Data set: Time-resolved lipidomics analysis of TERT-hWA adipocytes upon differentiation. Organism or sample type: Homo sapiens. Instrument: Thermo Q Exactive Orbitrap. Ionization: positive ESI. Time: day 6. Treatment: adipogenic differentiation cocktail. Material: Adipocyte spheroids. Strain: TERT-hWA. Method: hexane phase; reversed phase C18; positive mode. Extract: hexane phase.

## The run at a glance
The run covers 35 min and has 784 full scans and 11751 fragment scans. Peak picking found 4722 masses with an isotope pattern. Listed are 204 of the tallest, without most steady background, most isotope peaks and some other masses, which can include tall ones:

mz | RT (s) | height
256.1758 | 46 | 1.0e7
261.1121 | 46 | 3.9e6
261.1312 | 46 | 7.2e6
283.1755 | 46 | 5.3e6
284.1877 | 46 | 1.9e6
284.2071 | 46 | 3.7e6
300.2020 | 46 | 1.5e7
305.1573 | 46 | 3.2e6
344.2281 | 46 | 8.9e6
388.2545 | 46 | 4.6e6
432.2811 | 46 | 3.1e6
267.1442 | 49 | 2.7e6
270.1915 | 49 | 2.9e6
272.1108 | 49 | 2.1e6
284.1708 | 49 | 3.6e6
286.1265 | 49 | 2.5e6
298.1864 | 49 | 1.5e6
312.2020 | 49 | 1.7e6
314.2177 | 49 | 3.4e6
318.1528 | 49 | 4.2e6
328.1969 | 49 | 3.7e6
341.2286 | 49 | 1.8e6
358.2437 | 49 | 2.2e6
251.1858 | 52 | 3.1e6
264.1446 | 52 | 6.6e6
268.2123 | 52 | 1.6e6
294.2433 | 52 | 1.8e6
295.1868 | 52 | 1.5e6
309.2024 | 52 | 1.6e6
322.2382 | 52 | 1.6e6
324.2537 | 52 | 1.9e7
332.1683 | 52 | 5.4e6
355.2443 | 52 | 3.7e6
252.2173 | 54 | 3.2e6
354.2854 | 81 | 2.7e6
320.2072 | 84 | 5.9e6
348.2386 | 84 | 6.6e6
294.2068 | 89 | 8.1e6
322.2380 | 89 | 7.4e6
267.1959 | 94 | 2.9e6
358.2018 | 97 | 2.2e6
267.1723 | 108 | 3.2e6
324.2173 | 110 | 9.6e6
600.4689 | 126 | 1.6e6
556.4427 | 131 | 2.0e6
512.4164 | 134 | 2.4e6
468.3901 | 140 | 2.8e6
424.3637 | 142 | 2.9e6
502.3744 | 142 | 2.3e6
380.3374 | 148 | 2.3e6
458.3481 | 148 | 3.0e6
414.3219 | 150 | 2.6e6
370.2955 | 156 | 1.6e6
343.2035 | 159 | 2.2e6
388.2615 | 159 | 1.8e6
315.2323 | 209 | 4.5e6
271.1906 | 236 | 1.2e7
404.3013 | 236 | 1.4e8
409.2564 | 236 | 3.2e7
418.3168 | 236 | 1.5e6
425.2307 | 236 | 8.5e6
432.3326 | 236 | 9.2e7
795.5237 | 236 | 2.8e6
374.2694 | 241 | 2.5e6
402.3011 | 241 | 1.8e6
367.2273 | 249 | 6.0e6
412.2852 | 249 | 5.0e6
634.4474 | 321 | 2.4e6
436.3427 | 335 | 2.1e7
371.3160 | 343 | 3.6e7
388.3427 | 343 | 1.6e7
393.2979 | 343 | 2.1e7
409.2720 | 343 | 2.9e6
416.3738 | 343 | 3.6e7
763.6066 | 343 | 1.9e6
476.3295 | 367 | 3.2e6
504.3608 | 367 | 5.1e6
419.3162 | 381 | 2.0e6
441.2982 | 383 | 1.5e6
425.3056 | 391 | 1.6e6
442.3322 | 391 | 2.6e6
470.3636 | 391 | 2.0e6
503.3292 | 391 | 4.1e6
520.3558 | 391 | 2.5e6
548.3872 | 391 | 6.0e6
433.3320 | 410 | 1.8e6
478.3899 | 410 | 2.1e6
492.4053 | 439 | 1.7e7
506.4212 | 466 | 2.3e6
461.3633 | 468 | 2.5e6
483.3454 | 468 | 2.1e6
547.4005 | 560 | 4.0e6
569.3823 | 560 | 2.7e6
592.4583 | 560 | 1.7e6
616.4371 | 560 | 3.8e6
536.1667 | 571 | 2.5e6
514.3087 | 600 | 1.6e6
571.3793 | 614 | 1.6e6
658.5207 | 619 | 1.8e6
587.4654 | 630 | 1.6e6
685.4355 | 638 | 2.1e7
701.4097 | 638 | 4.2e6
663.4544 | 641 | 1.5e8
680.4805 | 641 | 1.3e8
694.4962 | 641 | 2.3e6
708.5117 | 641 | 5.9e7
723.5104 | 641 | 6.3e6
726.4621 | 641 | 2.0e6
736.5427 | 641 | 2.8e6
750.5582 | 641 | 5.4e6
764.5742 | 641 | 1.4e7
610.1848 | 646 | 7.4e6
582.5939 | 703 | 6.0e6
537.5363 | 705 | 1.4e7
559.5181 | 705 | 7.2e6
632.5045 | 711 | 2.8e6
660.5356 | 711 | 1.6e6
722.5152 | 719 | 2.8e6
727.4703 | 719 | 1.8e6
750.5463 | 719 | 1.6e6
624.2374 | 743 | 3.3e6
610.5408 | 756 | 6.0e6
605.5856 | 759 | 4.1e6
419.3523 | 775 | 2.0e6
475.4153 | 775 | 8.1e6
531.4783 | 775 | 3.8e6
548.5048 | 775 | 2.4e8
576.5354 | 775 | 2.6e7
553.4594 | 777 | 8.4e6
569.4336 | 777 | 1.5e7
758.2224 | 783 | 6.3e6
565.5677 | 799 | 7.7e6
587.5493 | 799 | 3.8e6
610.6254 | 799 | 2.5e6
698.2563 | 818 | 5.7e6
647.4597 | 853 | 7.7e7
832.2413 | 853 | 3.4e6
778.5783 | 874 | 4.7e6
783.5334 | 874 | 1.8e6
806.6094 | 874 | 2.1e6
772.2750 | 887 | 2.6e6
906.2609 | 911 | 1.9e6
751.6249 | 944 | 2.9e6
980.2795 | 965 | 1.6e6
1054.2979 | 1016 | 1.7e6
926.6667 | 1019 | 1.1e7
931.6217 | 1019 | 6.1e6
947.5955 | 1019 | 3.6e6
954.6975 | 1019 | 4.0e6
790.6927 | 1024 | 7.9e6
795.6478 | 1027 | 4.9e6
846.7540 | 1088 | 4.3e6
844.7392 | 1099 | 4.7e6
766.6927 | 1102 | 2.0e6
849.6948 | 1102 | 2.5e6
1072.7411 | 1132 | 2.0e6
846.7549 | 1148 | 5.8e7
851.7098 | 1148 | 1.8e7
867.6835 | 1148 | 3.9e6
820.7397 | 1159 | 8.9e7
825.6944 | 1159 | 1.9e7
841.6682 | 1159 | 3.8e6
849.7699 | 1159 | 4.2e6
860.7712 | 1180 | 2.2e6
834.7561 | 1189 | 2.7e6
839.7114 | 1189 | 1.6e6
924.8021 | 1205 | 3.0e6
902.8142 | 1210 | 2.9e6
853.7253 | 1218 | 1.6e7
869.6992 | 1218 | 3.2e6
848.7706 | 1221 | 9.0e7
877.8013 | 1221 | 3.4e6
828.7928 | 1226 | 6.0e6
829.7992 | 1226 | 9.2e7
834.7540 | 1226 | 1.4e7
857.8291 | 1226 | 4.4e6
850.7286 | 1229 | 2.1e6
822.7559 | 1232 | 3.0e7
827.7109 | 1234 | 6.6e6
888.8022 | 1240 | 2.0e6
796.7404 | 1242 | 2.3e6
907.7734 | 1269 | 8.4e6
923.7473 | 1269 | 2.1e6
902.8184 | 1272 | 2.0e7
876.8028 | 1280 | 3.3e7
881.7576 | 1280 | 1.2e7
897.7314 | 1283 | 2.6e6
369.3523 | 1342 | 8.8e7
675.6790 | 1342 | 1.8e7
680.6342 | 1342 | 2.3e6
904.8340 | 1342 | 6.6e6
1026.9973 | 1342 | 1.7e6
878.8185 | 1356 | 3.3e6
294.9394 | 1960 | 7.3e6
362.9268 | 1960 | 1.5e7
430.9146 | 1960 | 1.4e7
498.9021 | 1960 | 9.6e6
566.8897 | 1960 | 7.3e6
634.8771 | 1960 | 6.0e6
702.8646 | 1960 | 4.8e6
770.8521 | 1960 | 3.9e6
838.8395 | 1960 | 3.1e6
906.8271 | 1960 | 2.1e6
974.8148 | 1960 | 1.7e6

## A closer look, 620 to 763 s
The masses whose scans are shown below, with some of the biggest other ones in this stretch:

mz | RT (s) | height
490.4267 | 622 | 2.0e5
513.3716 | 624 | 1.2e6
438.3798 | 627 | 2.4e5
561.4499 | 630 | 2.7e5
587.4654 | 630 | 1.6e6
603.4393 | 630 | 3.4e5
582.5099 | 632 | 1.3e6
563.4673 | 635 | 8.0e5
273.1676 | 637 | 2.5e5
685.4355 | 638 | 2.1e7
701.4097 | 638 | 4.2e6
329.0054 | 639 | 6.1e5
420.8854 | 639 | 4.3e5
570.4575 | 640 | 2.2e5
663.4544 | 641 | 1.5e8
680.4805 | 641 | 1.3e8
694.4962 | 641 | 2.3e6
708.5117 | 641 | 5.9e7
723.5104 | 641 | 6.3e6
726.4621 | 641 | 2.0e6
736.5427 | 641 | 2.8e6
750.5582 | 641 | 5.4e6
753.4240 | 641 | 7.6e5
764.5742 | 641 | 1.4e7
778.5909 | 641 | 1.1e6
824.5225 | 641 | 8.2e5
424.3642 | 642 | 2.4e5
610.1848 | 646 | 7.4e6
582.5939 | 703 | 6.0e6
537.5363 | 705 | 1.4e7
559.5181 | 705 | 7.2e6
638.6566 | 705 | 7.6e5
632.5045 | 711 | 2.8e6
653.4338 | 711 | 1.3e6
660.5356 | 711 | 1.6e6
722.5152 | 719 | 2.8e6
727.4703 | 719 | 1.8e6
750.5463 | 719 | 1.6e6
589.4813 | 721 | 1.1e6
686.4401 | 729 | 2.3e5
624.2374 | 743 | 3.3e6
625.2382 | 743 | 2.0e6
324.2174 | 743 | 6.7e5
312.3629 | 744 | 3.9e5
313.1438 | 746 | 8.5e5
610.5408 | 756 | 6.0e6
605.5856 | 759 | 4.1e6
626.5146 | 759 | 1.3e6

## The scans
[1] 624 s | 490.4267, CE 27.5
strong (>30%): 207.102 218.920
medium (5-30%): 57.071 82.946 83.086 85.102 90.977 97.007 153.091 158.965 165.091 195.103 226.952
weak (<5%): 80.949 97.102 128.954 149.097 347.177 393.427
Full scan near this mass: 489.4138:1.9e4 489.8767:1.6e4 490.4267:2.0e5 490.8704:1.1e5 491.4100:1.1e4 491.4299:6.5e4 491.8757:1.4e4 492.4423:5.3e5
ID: alpha-TOCHOPHERYL ACETATE, CC(=O)Oc1c(C)c(C)c2c(c1C)CCC(C)(CCCC(C)CCCC(C)CCCC(C)C)O2 or a close isomer (C31H52O3, [M+NH4]+). Some main peaks are unassigned, so the spectrum may be mixed.

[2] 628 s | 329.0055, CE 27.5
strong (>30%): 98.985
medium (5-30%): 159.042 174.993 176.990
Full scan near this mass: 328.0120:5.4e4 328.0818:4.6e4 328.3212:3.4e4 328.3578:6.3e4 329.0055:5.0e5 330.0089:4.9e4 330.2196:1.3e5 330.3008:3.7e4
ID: Ion formula probably C9H19Cl3O4P+. The selected precursor is its M+2 isotope peak.

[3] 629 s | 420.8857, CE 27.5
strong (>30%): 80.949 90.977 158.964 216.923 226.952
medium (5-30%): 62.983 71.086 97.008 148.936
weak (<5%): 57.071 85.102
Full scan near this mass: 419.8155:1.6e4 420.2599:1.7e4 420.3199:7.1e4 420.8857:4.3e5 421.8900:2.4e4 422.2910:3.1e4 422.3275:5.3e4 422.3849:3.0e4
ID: Likely inorganic or metal-containing ion.

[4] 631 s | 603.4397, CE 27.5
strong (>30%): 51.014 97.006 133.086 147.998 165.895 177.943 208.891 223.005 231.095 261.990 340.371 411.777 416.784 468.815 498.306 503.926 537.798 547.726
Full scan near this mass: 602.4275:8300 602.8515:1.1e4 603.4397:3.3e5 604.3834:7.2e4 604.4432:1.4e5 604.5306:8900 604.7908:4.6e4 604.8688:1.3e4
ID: Ion formula C35H64KO5+; adduct and structure open. Another ion of the same compound would help confirm this. Some main peaks are unassigned, so the spectrum may be mixed.

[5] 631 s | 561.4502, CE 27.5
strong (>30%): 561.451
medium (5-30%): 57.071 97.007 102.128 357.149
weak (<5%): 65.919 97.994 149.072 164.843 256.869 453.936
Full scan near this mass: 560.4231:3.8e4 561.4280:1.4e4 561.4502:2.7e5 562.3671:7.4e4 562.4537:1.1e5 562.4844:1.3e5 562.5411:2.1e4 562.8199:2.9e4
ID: Ion formula C33H62NaO5+; adduct and structure open. Another ion of the same compound would help confirm this.

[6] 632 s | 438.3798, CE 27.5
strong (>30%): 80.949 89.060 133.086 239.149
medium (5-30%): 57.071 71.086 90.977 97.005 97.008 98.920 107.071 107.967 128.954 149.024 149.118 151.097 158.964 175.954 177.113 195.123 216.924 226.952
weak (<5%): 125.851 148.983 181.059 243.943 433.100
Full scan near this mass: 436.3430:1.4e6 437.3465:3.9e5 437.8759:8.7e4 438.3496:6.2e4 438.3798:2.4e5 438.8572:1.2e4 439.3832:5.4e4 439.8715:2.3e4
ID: C23H52NO6+; most likely C23H48O6 as [M+NH4]+. No structure assigned. Class: Organooxygen compounds.
Fragment ions:
  57.071: C4H9+
  71.086: C5H11+
  107.071: C4H11O3+
  149.118: C7H17O3+
  151.097: C6H15O4+
  195.123: C8H19O5+
  239.149: C10H23O6+

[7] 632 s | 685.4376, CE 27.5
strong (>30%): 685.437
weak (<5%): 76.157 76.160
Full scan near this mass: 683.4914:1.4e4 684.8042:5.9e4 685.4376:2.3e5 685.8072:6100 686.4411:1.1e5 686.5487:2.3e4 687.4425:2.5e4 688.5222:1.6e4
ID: Ion formula C42H63NaO4P+; adduct and structure open. Another ion of the same compound would help confirm this.

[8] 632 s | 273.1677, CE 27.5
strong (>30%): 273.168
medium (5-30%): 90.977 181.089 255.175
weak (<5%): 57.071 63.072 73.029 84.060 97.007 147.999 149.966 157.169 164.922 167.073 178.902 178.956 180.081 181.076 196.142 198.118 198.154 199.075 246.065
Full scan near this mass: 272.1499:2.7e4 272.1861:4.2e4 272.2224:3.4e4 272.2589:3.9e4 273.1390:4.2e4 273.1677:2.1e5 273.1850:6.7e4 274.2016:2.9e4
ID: Ion formula C12H26NaO5+; adduct and structure open. Another ion of the same compound would help confirm this.

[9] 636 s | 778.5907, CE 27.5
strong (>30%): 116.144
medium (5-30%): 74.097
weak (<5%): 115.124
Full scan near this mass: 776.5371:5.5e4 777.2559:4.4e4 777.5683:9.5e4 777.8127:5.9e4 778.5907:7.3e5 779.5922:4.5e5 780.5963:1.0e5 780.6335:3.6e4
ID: Low-mass fragments fit 116.144 C7H18N+, 74.097 C4H12N+. No formula scored well. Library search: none.

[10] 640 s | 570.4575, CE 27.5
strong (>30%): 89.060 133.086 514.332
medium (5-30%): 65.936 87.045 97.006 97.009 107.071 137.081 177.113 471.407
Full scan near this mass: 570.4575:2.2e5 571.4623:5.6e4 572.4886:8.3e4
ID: C29H64NO9+; most likely C29H60O9 as [M+NH4]+. No structure assigned. Class: Organooxygen compounds.
Fragment ions:
  87.045: C4H7O2+
  89.060: C4H9O2+
  107.071: C4H11O3+
  133.086: C6H13O3+
  137.081: C5H13O4+
  177.113: C8H17O4+
  471.407: C28H55O5+
Chance of each structure for C29H60O9 [M+NH4]+:
  CCCCCCCCCCCCCOCCOCCOCCOCCOCCOCCOCCOCCO (0.12)
  CCCCCCCCCCCC(C)OCCOCCOCCOCCOCCOCCOCCOCCO (0.10)
  CCCCCCCCCCOCCOCCOCCOCCOCCOCCOCCOCCOC(C)C (0.05)
  CC(C)CCCCCCCCCCOCCOCCOCCOCCOCCOCCOCCOCCO (0.03)
  not listed (0.70)

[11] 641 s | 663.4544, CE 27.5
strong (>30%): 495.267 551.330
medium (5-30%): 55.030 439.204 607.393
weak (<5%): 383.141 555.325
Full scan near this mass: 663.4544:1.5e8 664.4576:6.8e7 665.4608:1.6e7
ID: Appears at about the same time as scan 7, and together they fit one molecule, C42H63O4P, as [M+Na]+ there and [M+H]+ here. [M+H]+ of Tris(2,4-di-tert-butylphenyl)phosphate (C42H63O4P); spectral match. CC(C)(C)c1ccc(OP(=O)(Oc2ccc(C(C)(C)C)cc2C(C)(C)C)Oc2ccc(C(C)(C)C)cc2C(C)(C)C)c(C(C)(C)C)c1 Isomers are not excluded.
Fragment ions:
  383.141: C22H24O4P+
  439.204: C26H32O4P+
  495.267: C30H40O4P+
  551.330: C34H48O4P+
  607.393: C38H56O4P+ loss of C4H8

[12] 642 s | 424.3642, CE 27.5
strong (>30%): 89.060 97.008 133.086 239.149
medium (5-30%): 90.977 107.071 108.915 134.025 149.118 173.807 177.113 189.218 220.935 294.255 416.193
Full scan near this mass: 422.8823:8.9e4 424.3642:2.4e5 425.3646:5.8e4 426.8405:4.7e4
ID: [M+NH4]+ of C22H46O6; probably Laureth-5, CCCCCCCCCCCCOCCOCCOCCOCCOCCO or a near isomer.
Fragment ions:
  107.071: C4H11O3+
  149.118: C7H17O3+
  239.149: C10H23O6+
Chance of each structure for C22H46O6 [M+NH4]+:
  Laureth-5, CCCCCCCCCCCCOCCOCCOCCOCCOCCO (0.46)
  CCCCCCCCCCC(C)OCCOCCOCCOCCOCCO (0.17)
  CCCCCCCCCC(CC)OCCOCCOCCOCCOCCO (0.09)
  CCCCCCCC(CCCC)OCCOCCOCCOCCOCCO (0.04)
  not listed (0.24)

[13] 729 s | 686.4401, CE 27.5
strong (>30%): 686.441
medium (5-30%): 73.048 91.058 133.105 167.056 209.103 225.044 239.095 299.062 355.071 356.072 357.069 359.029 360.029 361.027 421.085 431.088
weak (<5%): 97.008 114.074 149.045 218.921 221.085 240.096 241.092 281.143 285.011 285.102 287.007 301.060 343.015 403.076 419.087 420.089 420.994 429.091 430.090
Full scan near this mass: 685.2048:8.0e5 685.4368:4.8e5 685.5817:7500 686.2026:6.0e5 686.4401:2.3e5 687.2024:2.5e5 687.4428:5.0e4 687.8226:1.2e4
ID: Low-mass fragments fit 149.045 C5H9O5+. No formula scored well. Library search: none. The spectrum may be mixed.

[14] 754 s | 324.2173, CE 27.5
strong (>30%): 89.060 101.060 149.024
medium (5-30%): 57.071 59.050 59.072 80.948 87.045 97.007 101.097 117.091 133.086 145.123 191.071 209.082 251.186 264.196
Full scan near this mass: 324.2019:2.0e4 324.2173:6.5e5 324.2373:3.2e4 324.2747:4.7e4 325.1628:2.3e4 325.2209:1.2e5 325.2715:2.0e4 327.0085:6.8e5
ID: C18H30NO4+; most likely C18H26O4 as [M+NH4]+. No structure assigned.
Fragment ions:
  57.071: C4H9+
  59.050: C3H7O+
  87.045: C4H7O2+
  101.060: C5H9O2+
  101.097: C6H13O+
  117.091: C6H13O2+
  145.123: C8H17O2+
  149.024: C8H5O3+
  209.082: C11H13O4+
  264.196: C16H26NO2+ loss of C2H4O2
Chance of each structure for C18H26O4 [M+NH4]+:
  2-O-heptyl 1-O-propyl benzene-1,2-dicarboxylate, CCCCCCCOC(=O)c1ccccc1C(=O)OCCC (0.16)
  CCCOC(=O)c1ccccc1C(=O)OC(C(C)C)C(C)C (0.06)
  4-O-heptyl 1-O-propyl benzene-1,4-dicarboxylate, CCCCCCCOC(=O)c1ccc(C(=O)OCCC)cc1 (0.05)
  3-O-heptyl 1-O-propyl benzene-1,3-dicarboxylate, CCCCCCCOC(=O)c1cccc(C(=O)OCCC)c1 (0.03)
  not listed (0.70)

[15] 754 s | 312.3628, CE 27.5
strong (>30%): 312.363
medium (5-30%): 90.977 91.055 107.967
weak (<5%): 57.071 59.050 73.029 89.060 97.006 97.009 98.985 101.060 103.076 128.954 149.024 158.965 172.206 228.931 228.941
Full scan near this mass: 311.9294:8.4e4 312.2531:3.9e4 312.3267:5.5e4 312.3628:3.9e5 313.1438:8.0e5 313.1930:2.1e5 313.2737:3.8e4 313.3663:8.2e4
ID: Ion formula probably C21H46N+. The call may need more than this one scan.

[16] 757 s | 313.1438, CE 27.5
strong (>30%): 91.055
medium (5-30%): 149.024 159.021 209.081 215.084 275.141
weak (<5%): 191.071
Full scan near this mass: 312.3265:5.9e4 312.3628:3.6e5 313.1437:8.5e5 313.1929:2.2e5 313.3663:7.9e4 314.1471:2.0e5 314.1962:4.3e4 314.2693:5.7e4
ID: [M+H]+ of C19H20O4; probably Benzyl butyl phthalate, CCCCOC(=O)c1ccccc1C(=O)OCc1ccccc1 or a near isomer.
Fragment ions:
  91.055: C7H7+
  149.024: C8H5O3+
  191.071: C11H11O3+
  209.081: C11H13O4+

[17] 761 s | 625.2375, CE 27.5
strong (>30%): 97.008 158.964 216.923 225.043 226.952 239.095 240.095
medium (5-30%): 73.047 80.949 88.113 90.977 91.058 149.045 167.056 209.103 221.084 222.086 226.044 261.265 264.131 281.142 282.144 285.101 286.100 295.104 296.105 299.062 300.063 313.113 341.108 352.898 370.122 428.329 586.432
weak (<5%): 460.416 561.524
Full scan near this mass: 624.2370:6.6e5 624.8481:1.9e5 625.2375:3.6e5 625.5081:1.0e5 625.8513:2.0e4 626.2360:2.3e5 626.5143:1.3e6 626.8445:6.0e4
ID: Low-mass fragments fit 149.045 C5H9O5+, 88.113 C5H14N+. No formula scored well. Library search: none.

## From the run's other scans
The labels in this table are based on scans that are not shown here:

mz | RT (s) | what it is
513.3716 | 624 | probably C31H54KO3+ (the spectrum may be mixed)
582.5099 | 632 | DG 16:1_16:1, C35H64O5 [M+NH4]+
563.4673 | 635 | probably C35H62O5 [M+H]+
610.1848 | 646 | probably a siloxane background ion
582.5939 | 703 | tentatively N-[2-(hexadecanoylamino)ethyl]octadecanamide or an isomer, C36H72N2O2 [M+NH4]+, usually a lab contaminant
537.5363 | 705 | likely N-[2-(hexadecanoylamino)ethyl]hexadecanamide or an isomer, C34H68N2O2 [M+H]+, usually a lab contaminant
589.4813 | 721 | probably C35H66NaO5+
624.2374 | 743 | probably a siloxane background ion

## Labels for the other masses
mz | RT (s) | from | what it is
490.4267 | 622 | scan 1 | likely alpha-TOCHOPHERYL ACETATE or an isomer, C31H52O3 [M+NH4]+ (the spectrum may be mixed)
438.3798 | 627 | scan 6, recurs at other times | probably C23H48O6 [M+NH4]+ (perhaps background, or a peak's tail)
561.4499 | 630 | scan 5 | probably C33H62NaO5+
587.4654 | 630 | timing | probably [M+Na]+ of the molecule that gives 582.5099 (DG 16:1_16:1)
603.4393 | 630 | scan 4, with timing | probably [M+K]+ of the molecule that gives 582.5099 (DG 16:1_16:1)
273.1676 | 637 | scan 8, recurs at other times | probably C12H26NaO5+ (perhaps background, or a peak's tail)
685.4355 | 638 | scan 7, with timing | probably [M+Na]+ of the molecule that gives 663.4544 (putatively Tris(2,4-di-tert-butylphenyl)phosphate), usually a lab contaminant
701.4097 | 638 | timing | probably [M+K]+ of the molecule that gives 663.4544 (putatively Tris(2,4-di-tert-butylphenyl)phosphate), usually a lab contaminant
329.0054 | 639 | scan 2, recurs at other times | perhaps an isotope peak of C9H19Cl3O4P+ (perhaps background, or a peak's tail)
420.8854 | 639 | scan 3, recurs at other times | probably an inorganic or metal-containing ion (perhaps background, or a peak's tail)
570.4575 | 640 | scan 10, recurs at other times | probably C29H60O9 [M+NH4]+ (perhaps background, or a peak's tail)
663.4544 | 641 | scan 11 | putatively Tris(2,4-di-tert-butylphenyl)phosphate, C42H63O4P [M+H]+, usually a lab contaminant
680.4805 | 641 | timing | probably [M+NH4]+ of the molecule that gives 663.4544 (putatively Tris(2,4-di-tert-butylphenyl)phosphate), usually a lab contaminant
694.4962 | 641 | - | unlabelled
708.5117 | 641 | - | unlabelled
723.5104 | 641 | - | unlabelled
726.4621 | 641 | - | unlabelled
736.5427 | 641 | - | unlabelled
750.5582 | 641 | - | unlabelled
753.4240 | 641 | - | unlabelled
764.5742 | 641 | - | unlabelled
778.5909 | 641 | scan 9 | unlabelled
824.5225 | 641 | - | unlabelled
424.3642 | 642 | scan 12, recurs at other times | likely Laureth-5 or an isomer, C22H46O6 [M+NH4]+, usually a lab contaminant (perhaps background, or a peak's tail)
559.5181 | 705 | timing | probably [M+Na]+ of the molecule that gives 537.5363 (likely N-[2-(hexadecanoylamino)ethyl]hexadecanamide or an isomer), usually a lab contaminant
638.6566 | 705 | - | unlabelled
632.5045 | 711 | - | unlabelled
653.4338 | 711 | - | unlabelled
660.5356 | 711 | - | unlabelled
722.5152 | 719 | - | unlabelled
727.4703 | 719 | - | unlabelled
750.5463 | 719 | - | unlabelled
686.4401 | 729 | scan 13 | unlabelled
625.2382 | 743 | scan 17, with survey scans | probably an isotope peak of 624.2374
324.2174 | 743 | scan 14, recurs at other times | probably C18H26O4 [M+NH4]+ (perhaps background, or a peak's tail)
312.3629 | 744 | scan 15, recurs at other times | tentatively C21H46N+ (perhaps background, or a peak's tail)
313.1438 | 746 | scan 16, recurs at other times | likely Benzyl butyl phthalate or an isomer, C19H20O4 [M+H]+, usually a lab contaminant (perhaps background, or a peak's tail)
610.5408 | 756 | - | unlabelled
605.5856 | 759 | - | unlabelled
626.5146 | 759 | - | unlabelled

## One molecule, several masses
- At 632 s, 3 masses probably come from one molecule, DG 16:1_16:1 (C35H64O5): 582.5099 [M+NH4]+, 587.4654 [M+Na]+ and 603.4393 [M+K]+.
- At 641 s, 4 masses probably come from one molecule, putatively Tris(2,4-di-tert-butylphenyl)phosphate (C42H63O4P), usually a lab contaminant: 663.4544 [M+H]+, 685.4355 [M+Na]+, 680.4805 [M+NH4]+ and 701.4097 [M+K]+.
- At 705 s, 2 masses probably come from one molecule, likely N-[2-(hexadecanoylamino)ethyl]hexadecanamide or an isomer (C34H68N2O2), usually a lab contaminant: 537.5363 [M+H]+ and 559.5181 [M+Na]+.